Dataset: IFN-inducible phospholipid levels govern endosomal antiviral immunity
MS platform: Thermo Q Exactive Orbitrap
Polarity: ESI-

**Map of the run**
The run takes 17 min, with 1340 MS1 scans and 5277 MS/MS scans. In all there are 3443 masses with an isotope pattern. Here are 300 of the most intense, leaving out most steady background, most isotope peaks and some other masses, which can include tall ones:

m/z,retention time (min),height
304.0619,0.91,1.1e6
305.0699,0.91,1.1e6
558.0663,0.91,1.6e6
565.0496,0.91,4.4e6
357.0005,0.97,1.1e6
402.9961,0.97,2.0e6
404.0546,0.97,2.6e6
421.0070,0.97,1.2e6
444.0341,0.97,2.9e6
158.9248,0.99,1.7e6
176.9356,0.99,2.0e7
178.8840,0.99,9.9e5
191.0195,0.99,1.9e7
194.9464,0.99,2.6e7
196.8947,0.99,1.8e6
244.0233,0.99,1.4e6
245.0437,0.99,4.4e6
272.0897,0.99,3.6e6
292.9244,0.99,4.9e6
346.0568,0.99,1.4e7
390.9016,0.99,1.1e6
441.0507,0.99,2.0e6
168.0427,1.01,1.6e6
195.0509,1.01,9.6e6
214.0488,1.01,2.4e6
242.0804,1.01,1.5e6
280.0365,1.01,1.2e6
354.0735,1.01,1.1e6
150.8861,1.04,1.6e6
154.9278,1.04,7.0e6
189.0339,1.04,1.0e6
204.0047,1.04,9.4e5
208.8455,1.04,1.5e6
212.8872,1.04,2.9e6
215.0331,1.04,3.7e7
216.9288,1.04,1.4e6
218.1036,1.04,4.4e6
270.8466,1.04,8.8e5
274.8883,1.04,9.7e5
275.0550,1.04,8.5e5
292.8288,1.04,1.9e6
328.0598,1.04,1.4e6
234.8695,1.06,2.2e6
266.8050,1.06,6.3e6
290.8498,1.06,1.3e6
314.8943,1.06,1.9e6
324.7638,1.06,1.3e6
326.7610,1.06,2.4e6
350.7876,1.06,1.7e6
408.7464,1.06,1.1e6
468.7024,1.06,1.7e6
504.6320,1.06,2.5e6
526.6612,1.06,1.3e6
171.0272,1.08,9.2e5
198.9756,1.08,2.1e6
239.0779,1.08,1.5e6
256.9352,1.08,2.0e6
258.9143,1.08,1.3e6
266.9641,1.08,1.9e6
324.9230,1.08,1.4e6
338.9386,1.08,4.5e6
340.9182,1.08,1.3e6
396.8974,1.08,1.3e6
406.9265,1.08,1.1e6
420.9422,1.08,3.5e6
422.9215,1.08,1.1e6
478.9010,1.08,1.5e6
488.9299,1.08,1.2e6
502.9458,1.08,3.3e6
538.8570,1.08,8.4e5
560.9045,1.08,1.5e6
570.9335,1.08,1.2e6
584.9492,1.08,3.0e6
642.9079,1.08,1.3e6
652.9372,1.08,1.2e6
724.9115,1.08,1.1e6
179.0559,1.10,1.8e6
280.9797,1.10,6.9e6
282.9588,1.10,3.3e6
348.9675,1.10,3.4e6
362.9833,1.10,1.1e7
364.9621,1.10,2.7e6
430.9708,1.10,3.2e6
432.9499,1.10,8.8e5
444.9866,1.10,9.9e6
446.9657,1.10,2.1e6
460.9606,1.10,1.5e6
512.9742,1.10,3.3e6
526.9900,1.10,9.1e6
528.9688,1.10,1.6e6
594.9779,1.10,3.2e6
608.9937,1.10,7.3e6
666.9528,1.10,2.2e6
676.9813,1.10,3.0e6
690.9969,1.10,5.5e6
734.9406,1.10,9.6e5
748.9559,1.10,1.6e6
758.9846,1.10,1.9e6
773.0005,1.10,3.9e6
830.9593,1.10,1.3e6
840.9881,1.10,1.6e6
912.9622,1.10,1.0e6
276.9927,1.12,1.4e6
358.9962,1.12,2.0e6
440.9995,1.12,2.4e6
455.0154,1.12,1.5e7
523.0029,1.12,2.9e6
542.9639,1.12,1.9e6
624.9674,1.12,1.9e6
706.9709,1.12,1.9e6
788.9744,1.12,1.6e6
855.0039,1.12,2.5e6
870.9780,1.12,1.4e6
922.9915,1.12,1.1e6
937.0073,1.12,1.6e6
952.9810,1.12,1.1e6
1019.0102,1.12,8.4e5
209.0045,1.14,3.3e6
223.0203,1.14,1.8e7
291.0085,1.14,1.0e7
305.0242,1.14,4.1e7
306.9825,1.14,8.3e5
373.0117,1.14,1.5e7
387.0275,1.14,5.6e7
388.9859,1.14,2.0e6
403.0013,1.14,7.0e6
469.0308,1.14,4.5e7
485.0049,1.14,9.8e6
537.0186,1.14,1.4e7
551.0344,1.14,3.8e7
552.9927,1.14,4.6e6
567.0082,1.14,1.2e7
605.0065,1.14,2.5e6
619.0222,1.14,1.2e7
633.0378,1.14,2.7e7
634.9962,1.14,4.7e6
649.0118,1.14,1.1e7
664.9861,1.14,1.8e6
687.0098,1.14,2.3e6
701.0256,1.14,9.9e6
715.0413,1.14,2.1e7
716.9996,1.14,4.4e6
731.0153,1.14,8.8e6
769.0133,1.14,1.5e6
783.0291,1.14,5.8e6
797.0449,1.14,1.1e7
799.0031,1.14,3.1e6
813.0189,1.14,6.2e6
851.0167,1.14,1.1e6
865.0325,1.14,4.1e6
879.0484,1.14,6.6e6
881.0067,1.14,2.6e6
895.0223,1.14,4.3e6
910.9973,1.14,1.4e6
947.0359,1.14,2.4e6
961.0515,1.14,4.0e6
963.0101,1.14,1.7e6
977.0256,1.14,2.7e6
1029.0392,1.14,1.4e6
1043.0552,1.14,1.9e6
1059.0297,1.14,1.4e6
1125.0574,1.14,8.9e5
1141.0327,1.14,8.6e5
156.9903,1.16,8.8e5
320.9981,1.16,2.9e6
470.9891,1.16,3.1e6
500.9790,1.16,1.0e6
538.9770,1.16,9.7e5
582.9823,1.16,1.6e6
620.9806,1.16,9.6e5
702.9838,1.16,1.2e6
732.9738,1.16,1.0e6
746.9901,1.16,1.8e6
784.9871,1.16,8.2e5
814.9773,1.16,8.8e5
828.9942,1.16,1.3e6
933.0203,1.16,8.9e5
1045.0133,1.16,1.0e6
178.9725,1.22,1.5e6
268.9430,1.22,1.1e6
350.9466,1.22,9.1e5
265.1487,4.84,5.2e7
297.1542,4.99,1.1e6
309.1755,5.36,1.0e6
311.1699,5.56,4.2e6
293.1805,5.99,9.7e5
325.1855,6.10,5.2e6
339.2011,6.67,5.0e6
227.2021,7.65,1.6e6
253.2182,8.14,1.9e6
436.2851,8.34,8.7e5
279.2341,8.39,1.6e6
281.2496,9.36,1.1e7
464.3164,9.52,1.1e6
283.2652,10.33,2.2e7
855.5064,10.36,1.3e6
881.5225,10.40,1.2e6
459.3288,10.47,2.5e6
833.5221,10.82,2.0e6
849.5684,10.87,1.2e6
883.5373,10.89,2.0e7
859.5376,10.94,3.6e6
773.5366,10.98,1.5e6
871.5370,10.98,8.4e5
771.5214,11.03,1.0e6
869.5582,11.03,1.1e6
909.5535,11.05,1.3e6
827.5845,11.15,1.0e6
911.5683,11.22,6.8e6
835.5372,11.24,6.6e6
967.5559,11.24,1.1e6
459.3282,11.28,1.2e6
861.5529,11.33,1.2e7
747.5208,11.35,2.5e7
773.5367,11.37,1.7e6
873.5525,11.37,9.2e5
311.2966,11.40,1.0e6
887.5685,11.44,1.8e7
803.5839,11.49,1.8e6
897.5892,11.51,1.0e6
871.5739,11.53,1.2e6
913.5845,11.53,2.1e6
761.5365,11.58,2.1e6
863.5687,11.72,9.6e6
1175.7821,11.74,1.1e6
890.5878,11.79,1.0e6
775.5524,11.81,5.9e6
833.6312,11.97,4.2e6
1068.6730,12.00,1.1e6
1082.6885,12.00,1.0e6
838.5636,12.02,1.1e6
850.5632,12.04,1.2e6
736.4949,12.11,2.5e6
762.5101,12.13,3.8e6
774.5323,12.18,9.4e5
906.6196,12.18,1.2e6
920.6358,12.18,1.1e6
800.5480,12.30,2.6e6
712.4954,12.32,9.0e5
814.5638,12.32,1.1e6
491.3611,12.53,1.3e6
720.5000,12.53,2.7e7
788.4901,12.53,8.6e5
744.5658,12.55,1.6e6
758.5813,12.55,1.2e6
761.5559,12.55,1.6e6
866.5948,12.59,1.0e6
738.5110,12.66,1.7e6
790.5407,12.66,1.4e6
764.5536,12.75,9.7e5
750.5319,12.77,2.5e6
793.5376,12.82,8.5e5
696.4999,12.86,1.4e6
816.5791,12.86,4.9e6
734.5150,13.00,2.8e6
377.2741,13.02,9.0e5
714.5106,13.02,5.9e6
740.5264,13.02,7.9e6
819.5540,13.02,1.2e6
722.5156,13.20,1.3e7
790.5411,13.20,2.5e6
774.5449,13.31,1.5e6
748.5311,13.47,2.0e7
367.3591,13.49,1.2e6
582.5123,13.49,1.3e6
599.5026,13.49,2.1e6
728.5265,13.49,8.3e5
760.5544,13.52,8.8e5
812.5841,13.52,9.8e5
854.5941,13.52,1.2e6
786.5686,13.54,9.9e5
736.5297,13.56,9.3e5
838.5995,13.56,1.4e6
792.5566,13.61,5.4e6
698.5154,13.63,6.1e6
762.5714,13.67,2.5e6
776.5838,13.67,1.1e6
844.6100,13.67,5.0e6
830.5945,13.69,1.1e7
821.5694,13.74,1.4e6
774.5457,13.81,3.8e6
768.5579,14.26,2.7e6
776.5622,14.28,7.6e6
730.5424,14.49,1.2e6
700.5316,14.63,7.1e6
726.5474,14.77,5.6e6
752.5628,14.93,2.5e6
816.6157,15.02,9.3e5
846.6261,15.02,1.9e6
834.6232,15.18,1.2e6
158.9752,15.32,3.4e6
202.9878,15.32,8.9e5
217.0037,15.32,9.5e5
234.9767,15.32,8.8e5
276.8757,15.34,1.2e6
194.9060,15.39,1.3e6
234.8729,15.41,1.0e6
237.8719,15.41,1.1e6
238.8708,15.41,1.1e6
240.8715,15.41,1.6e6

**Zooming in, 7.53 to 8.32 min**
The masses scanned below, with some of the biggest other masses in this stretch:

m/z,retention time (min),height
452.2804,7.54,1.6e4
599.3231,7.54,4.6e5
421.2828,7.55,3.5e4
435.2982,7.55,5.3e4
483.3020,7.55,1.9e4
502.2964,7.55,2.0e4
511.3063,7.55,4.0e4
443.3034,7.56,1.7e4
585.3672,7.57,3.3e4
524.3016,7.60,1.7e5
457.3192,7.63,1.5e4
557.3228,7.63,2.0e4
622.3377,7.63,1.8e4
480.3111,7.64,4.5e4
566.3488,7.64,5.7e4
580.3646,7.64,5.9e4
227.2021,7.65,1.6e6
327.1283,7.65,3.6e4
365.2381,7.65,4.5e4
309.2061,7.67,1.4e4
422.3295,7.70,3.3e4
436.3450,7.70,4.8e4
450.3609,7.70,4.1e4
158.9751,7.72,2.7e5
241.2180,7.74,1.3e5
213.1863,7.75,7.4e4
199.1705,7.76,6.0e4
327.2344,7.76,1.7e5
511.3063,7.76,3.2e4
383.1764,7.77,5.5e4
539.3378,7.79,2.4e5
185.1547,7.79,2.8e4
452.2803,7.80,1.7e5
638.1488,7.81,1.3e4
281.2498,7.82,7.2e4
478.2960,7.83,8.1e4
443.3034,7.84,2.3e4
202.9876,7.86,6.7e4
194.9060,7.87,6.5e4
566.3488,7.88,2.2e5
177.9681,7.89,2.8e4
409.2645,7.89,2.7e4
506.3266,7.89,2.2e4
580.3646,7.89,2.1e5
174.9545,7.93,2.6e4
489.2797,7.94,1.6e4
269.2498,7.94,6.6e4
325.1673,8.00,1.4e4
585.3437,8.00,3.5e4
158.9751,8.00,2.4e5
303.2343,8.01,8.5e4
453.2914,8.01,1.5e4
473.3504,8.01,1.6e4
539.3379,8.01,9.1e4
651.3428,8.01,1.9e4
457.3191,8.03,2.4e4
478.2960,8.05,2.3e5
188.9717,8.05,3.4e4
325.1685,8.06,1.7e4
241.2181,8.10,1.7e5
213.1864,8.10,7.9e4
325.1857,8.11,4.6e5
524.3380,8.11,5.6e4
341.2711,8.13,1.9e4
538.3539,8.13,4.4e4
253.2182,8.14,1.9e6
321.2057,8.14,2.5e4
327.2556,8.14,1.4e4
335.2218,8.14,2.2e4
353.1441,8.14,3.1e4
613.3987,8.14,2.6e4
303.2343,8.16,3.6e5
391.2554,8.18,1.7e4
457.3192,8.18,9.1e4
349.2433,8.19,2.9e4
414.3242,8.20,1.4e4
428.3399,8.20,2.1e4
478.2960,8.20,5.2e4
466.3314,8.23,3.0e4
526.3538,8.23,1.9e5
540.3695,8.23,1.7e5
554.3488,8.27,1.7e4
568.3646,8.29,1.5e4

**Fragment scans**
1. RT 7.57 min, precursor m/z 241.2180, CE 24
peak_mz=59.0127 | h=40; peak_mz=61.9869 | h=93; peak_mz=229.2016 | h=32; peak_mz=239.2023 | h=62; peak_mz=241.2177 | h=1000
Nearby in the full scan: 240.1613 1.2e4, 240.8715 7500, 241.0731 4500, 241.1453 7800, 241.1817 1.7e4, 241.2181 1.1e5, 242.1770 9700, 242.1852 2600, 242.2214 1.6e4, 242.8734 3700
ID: Tentative composition C15H29O2-.

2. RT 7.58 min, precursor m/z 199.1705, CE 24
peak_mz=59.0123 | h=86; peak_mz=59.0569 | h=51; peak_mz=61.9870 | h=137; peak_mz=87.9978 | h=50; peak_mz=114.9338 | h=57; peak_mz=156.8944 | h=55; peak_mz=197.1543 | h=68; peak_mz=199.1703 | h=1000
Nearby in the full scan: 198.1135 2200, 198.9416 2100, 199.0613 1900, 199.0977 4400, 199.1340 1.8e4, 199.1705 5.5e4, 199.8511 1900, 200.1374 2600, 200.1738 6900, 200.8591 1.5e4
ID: Tentative composition C12H23O2-.

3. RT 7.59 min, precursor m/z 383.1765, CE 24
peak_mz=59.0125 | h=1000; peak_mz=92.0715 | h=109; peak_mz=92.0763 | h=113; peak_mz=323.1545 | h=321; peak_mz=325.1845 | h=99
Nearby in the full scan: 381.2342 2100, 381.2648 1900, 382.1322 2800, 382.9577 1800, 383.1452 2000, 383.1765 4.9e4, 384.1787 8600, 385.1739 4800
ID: Losses from the precursor: C2H4O2 to 323.1545. No formula scored well. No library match.

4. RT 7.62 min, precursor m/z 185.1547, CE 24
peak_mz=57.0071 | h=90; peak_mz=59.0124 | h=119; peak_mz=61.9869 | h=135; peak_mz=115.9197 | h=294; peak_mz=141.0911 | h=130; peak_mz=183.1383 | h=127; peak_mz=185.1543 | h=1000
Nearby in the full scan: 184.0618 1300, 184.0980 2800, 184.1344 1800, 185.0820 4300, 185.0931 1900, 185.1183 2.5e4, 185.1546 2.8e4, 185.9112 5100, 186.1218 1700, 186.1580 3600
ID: Tentative composition C11H21O2-. A better scan would help confirm this. The spectrum may be mixed.

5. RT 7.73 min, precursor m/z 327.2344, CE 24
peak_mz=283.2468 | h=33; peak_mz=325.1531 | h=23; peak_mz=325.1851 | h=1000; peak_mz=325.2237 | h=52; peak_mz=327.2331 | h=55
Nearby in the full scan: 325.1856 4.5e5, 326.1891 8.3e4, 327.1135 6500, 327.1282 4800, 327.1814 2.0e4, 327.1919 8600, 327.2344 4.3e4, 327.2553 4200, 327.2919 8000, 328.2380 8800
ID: Tentative composition C22H31O2-. Much of the strong signal is not assigned to this ion. The spectrum may be mixed.

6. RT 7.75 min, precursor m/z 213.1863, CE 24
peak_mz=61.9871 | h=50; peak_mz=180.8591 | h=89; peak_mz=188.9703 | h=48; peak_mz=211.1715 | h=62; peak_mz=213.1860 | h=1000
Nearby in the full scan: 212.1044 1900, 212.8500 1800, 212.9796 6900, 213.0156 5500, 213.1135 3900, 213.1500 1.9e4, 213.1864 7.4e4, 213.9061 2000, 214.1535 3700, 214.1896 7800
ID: Tentative composition C13H25O2-. A better scan would help confirm this.

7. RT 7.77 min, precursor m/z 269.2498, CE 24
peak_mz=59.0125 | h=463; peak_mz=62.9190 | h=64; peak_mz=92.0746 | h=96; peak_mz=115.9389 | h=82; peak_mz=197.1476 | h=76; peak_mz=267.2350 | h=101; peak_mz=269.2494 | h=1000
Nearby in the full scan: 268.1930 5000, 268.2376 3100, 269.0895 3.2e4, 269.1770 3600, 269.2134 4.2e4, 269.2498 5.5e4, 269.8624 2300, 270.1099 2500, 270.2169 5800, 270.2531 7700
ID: C17H33O2-; most likely C17H34O2 as [M-H]-. No structure assigned. The spectrum may be mixed.

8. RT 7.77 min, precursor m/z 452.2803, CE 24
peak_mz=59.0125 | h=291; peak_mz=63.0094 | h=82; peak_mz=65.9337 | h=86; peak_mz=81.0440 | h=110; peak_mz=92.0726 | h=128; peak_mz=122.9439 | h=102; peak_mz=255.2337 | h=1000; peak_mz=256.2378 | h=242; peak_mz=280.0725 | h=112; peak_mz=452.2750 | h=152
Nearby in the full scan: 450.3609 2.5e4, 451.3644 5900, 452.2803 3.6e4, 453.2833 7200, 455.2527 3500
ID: C21H43NO7P-; most likely C21H44NO7P as [M-H]-. No structure assigned. Confidence 0.94. Class: Glycerophospholipids.
Peaks: 452.2750 C21H43NO7P- (precursor) | 255.2337 C16H31O2- | 92.0726 C3H10NO2- | 63.0094 CH3O3-

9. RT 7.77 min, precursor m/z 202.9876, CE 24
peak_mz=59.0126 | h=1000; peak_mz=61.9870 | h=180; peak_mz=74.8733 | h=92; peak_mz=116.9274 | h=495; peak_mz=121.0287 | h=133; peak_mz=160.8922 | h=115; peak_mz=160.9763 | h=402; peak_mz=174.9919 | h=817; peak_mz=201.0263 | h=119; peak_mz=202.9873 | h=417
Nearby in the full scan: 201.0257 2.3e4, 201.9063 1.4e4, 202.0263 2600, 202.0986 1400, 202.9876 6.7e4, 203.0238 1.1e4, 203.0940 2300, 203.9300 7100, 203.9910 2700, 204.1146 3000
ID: Losses from the precursor: CO to 174.9919, C2H2O to 160.9763. No formula scored well. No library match.

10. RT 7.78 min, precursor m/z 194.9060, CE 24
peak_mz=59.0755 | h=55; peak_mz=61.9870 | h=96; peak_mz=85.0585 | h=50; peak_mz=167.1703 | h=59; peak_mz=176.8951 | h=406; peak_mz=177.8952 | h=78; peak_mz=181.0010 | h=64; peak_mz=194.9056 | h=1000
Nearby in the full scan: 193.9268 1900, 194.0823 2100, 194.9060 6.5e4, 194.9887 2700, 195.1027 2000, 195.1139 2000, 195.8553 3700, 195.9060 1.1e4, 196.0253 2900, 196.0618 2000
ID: Likely inorganic or metal-containing ion. Confidence 0.80.

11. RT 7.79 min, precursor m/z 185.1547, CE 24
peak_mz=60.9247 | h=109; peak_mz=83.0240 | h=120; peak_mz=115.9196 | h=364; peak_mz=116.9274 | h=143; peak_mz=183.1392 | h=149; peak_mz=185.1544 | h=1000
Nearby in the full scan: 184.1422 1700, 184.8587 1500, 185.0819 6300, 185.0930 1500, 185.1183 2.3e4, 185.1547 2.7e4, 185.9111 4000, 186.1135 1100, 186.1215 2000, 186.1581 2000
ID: The ion is C11H21O2-. A better scan would help confirm this. The spectrum may be mixed.

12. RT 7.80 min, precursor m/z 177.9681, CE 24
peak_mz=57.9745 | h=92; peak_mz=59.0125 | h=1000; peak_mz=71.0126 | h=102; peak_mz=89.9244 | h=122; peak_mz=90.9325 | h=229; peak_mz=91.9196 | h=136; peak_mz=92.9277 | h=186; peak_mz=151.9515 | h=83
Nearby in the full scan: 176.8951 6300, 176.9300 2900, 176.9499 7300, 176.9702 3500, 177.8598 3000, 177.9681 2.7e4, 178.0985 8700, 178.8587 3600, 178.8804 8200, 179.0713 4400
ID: Likely inorganic or metal-containing ion. Confidence 0.80.

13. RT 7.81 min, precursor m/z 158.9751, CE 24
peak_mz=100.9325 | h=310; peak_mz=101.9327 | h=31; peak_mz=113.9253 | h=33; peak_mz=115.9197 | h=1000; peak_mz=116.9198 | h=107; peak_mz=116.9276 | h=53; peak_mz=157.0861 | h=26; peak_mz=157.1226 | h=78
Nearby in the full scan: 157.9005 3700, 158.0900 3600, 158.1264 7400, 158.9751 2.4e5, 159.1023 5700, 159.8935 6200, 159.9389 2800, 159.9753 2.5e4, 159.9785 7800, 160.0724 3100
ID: Likely inorganic or metal-containing ion. Confidence 0.80.

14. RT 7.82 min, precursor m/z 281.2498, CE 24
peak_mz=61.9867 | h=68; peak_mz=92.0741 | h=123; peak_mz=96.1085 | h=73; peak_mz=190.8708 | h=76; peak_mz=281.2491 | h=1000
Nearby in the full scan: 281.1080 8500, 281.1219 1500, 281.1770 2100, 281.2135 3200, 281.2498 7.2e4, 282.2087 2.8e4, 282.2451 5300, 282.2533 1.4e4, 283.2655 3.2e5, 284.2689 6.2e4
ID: Tentative composition C18H33O2-. May be an in-source fragment.

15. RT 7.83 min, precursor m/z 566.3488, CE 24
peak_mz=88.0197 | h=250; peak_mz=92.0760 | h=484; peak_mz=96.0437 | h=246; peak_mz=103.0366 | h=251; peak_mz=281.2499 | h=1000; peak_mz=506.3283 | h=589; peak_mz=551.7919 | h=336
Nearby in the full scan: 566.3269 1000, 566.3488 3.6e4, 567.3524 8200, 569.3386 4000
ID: Fragments are those of a lysophosphatidylcholine. Mass fits LPC 18:1, C26H52NO7P, as [M+HCOO]-. The chain is known only by its carbons and double bonds.
Peaks: 281.2499 C18H33O2-

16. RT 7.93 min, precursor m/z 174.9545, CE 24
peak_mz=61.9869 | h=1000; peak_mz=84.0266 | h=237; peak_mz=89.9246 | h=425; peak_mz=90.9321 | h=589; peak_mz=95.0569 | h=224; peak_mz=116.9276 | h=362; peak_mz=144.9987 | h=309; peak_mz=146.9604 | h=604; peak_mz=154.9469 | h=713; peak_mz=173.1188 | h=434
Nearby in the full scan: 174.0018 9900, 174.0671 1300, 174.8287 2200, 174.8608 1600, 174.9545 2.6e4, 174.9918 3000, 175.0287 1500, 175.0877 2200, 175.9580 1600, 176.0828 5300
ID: Likely inorganic or metal-containing ion. Confidence 0.80.

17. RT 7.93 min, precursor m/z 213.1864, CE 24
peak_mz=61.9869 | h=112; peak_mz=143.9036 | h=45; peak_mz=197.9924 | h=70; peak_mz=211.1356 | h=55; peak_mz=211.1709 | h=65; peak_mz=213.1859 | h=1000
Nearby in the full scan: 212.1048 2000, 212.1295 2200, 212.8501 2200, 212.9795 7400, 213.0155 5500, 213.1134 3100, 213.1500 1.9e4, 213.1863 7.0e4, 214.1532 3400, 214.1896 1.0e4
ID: Tentative composition C13H25O2-. A better scan would help confirm this.

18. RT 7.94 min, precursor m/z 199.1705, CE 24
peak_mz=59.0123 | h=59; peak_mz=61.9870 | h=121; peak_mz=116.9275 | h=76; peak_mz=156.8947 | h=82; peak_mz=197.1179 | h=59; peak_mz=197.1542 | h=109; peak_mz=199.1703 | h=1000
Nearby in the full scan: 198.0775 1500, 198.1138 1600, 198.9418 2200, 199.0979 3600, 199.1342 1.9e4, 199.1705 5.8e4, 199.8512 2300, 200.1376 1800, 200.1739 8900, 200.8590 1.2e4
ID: Tentative composition C12H23O2-. A better scan would help confirm this.

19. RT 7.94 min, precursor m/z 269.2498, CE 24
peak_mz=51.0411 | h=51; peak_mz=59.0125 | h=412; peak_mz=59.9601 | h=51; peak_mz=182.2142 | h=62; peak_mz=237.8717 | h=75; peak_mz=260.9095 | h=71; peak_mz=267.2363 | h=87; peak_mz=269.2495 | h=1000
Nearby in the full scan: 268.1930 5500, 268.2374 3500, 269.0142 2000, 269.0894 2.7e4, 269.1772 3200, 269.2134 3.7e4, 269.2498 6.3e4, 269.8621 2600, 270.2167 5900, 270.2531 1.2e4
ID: The ion is C17H33O2-. A better scan would help confirm this. The spectrum may be mixed.

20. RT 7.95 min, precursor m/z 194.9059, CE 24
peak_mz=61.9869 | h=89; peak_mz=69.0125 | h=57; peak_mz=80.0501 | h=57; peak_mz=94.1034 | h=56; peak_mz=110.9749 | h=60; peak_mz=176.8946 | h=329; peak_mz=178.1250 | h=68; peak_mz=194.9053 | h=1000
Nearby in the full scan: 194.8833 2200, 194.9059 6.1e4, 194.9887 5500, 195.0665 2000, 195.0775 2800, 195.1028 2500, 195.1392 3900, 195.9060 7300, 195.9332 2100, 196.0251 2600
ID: Likely inorganic or metal-containing ion. A better scan would help confirm this. Confidence 0.78.

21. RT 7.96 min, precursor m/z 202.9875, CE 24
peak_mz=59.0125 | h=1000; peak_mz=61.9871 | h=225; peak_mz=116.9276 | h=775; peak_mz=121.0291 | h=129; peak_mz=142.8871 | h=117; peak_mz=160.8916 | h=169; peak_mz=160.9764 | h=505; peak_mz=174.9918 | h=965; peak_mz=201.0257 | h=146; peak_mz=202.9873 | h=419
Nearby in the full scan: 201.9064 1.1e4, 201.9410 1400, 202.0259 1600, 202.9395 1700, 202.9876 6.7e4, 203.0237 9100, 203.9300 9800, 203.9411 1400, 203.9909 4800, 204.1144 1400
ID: Losses from the precursor: CO to 174.9918, C2H2O to 160.9764. No formula scored well. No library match.

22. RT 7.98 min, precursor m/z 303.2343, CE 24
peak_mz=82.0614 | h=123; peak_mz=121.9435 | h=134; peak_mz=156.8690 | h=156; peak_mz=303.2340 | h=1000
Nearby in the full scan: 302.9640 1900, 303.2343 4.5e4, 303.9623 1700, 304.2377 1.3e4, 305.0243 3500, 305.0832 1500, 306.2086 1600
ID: The ion is C20H31O2-. A better scan would help confirm this.

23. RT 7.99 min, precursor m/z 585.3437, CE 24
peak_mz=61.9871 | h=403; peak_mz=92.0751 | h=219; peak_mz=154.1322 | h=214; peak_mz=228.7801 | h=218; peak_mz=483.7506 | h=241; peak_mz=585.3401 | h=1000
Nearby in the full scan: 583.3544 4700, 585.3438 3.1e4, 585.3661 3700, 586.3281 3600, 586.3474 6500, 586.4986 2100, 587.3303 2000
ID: Tentative composition C27H54O11P-. Another ion of the same compound would help confirm this.

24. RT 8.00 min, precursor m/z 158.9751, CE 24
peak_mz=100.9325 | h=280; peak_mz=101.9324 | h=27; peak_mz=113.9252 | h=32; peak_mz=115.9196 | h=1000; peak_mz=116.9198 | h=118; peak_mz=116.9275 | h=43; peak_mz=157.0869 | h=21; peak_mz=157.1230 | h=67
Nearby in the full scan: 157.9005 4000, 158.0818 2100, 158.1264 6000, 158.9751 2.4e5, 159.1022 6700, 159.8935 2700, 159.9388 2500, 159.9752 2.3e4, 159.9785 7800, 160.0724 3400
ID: Likely inorganic or metal-containing ion. Confidence 0.80.

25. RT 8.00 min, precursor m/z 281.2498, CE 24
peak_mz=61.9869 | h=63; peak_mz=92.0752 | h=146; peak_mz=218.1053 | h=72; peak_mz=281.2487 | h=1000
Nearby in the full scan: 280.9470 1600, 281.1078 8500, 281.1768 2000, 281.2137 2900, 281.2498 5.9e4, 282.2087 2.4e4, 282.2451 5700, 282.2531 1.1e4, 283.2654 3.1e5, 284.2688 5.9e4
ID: Tentative composition C18H33O2-. May be an in-source fragment.

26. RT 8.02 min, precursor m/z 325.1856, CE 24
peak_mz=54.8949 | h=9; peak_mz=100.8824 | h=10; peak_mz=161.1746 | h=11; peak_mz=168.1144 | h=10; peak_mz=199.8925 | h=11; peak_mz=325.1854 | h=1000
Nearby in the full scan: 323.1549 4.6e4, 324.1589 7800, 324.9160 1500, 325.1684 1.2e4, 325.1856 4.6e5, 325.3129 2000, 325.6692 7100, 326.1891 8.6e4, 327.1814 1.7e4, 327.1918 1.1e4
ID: Tentative composition C18H29O3S-. A better scan would help confirm this.

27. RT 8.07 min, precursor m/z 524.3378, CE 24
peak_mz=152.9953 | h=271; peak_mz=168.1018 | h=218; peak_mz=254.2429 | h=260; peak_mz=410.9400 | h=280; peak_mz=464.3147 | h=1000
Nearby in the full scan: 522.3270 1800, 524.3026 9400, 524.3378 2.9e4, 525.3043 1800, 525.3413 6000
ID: The ion is C25H51NO8P-. Confidence 0.93. Class: Glycerophospholipids.
Peaks: 464.3147 C23H47NO6P- (C2H4O2 lost) | 152.9953 C3H6O5P-

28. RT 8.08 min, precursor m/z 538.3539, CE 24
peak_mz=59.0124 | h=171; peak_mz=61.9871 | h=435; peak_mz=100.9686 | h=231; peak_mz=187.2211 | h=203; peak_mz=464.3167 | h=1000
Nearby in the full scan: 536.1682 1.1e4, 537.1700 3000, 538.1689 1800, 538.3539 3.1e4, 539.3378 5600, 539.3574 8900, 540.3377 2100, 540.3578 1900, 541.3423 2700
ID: Tentative composition C26H53NO8P-.

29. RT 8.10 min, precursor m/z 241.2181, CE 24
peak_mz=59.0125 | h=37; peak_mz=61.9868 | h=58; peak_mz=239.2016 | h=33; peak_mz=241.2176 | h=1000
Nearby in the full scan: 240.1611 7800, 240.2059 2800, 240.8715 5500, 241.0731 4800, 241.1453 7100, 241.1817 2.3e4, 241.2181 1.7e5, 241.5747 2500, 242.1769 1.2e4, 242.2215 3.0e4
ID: The ion is C15H29O2-. A better scan would help confirm this.

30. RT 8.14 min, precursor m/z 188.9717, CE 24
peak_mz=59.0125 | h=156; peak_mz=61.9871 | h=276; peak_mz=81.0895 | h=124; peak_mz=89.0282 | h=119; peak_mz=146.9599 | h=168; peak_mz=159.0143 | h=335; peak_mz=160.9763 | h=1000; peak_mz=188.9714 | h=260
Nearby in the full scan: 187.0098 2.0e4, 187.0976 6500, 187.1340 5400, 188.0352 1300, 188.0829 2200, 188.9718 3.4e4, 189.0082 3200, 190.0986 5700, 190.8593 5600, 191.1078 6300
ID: Losses from the precursor: CO to 160.9763, C2H2O to 146.9599. No formula scored well. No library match.

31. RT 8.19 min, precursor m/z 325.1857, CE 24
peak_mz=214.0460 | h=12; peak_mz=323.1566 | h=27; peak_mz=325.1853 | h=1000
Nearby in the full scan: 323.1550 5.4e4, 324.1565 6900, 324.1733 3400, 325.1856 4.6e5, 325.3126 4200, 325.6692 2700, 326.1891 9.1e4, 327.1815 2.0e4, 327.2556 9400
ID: Tentative composition C18H29O3S-. A better scan would help confirm this.

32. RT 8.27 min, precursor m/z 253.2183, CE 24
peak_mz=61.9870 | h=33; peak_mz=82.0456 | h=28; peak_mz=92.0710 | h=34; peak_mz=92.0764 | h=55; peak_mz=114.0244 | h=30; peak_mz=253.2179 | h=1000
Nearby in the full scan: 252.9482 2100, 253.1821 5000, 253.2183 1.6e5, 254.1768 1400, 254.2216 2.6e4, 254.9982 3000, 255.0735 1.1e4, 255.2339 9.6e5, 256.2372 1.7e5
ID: Tentative composition C16H29O2-.

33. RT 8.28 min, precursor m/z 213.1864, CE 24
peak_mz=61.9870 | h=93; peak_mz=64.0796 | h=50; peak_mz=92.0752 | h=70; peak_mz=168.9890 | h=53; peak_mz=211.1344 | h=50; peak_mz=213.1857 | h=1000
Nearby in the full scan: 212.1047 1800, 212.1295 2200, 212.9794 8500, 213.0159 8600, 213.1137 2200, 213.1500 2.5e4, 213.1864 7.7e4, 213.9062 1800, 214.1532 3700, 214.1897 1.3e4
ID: Tentative composition C13H25O2-. A better scan would help confirm this.

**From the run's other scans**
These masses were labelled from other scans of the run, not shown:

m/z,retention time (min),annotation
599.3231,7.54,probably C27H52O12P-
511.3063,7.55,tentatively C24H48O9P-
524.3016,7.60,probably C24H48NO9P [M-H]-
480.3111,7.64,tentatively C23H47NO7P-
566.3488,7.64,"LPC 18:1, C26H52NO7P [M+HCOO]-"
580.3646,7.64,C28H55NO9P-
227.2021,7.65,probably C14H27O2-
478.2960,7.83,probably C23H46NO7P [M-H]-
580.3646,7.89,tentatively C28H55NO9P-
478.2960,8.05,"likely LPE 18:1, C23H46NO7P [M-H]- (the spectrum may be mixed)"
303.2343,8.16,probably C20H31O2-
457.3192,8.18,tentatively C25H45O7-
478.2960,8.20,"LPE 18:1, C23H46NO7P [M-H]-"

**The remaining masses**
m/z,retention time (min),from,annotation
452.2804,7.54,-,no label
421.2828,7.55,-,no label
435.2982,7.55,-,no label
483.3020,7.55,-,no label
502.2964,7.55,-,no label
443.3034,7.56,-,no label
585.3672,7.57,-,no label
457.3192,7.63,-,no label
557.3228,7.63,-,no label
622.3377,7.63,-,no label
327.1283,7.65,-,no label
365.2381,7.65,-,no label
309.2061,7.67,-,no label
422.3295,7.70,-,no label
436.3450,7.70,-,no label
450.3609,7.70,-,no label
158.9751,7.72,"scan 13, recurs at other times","probably an inorganic or metal-containing ion (perhaps background, or a peak's tail)"
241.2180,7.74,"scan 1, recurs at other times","tentatively C15H29O2- (perhaps background, or a peak's tail)"
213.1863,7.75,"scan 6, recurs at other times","tentatively C13H25O2- (perhaps background, or a peak's tail)"
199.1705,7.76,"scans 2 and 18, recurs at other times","tentatively C12H23O2- (perhaps background, or a peak's tail)"
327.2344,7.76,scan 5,tentatively C22H31O2- (the spectrum may be mixed)
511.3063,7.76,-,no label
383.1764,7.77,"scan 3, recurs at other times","no label (perhaps background, or a peak's tail)"
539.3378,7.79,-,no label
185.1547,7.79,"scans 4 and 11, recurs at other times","tentatively C11H21O2- (the spectrum may be mixed) (perhaps background, or a peak's tail)"
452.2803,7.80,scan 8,probably C21H44NO7P [M-H]-
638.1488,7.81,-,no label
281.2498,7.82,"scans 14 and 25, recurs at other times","tentatively C18H33O2- (perhaps background, or a peak's tail)"
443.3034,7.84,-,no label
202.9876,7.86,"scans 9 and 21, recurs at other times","no label (perhaps background, or a peak's tail)"
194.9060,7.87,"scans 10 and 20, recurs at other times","probably an inorganic or metal-containing ion (perhaps background, or a peak's tail)"
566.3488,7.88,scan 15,"LPC 18:1, C26H52NO7P [M+HCOO]-"
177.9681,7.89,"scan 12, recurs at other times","probably an inorganic or metal-containing ion (perhaps background, or a peak's tail)"
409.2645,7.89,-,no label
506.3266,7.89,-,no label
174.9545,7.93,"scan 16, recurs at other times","probably an inorganic or metal-containing ion (perhaps background, or a peak's tail)"
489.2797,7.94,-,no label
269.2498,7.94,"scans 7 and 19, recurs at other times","probably C17H34O2 [M-H]- (the spectrum may be mixed) (perhaps background, or a peak's tail)"
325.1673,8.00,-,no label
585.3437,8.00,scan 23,tentatively C27H54O11P-
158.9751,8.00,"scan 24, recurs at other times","probably an inorganic or metal-containing ion (perhaps background, or a peak's tail)"
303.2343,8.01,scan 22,probably C20H31O2-
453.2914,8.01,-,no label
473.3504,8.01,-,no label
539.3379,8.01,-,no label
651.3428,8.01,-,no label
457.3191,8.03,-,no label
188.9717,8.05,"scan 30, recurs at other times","no label (perhaps background, or a peak's tail)"
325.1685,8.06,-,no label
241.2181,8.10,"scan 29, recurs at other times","probably C15H29O2- (perhaps background, or a peak's tail)"
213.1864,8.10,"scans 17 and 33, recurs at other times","tentatively C13H25O2- (perhaps background, or a peak's tail)"
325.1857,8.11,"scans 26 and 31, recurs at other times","tentatively C18H29O3S- (perhaps background, or a peak's tail)"
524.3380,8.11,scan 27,C25H51NO8P-
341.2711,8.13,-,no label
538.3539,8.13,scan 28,tentatively C26H53NO8P-
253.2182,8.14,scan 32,"tentatively C16H29O2-, which with 321.2057 and 335.2218 fits [M-H]- of C16H30O2"
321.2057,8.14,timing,probably [M-H+HCOONa]- of the molecule that gives 253.2182 (tentatively C16H30O2)
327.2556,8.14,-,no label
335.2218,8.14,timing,probably [M-H+CH3COONa]- of the molecule that gives 253.2182 (tentatively C16H30O2)
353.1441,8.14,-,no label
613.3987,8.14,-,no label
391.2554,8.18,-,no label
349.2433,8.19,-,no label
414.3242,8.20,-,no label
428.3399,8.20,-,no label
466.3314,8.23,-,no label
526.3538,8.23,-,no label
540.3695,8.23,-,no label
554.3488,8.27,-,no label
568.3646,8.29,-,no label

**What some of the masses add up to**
- At 8.14 min, 3 masses probably come from one molecule, C16H30O2: 253.2182 [M-H]-, 321.2057 [M-H+HCOONa]- and 335.2218 [M-H+CH3COONa]-.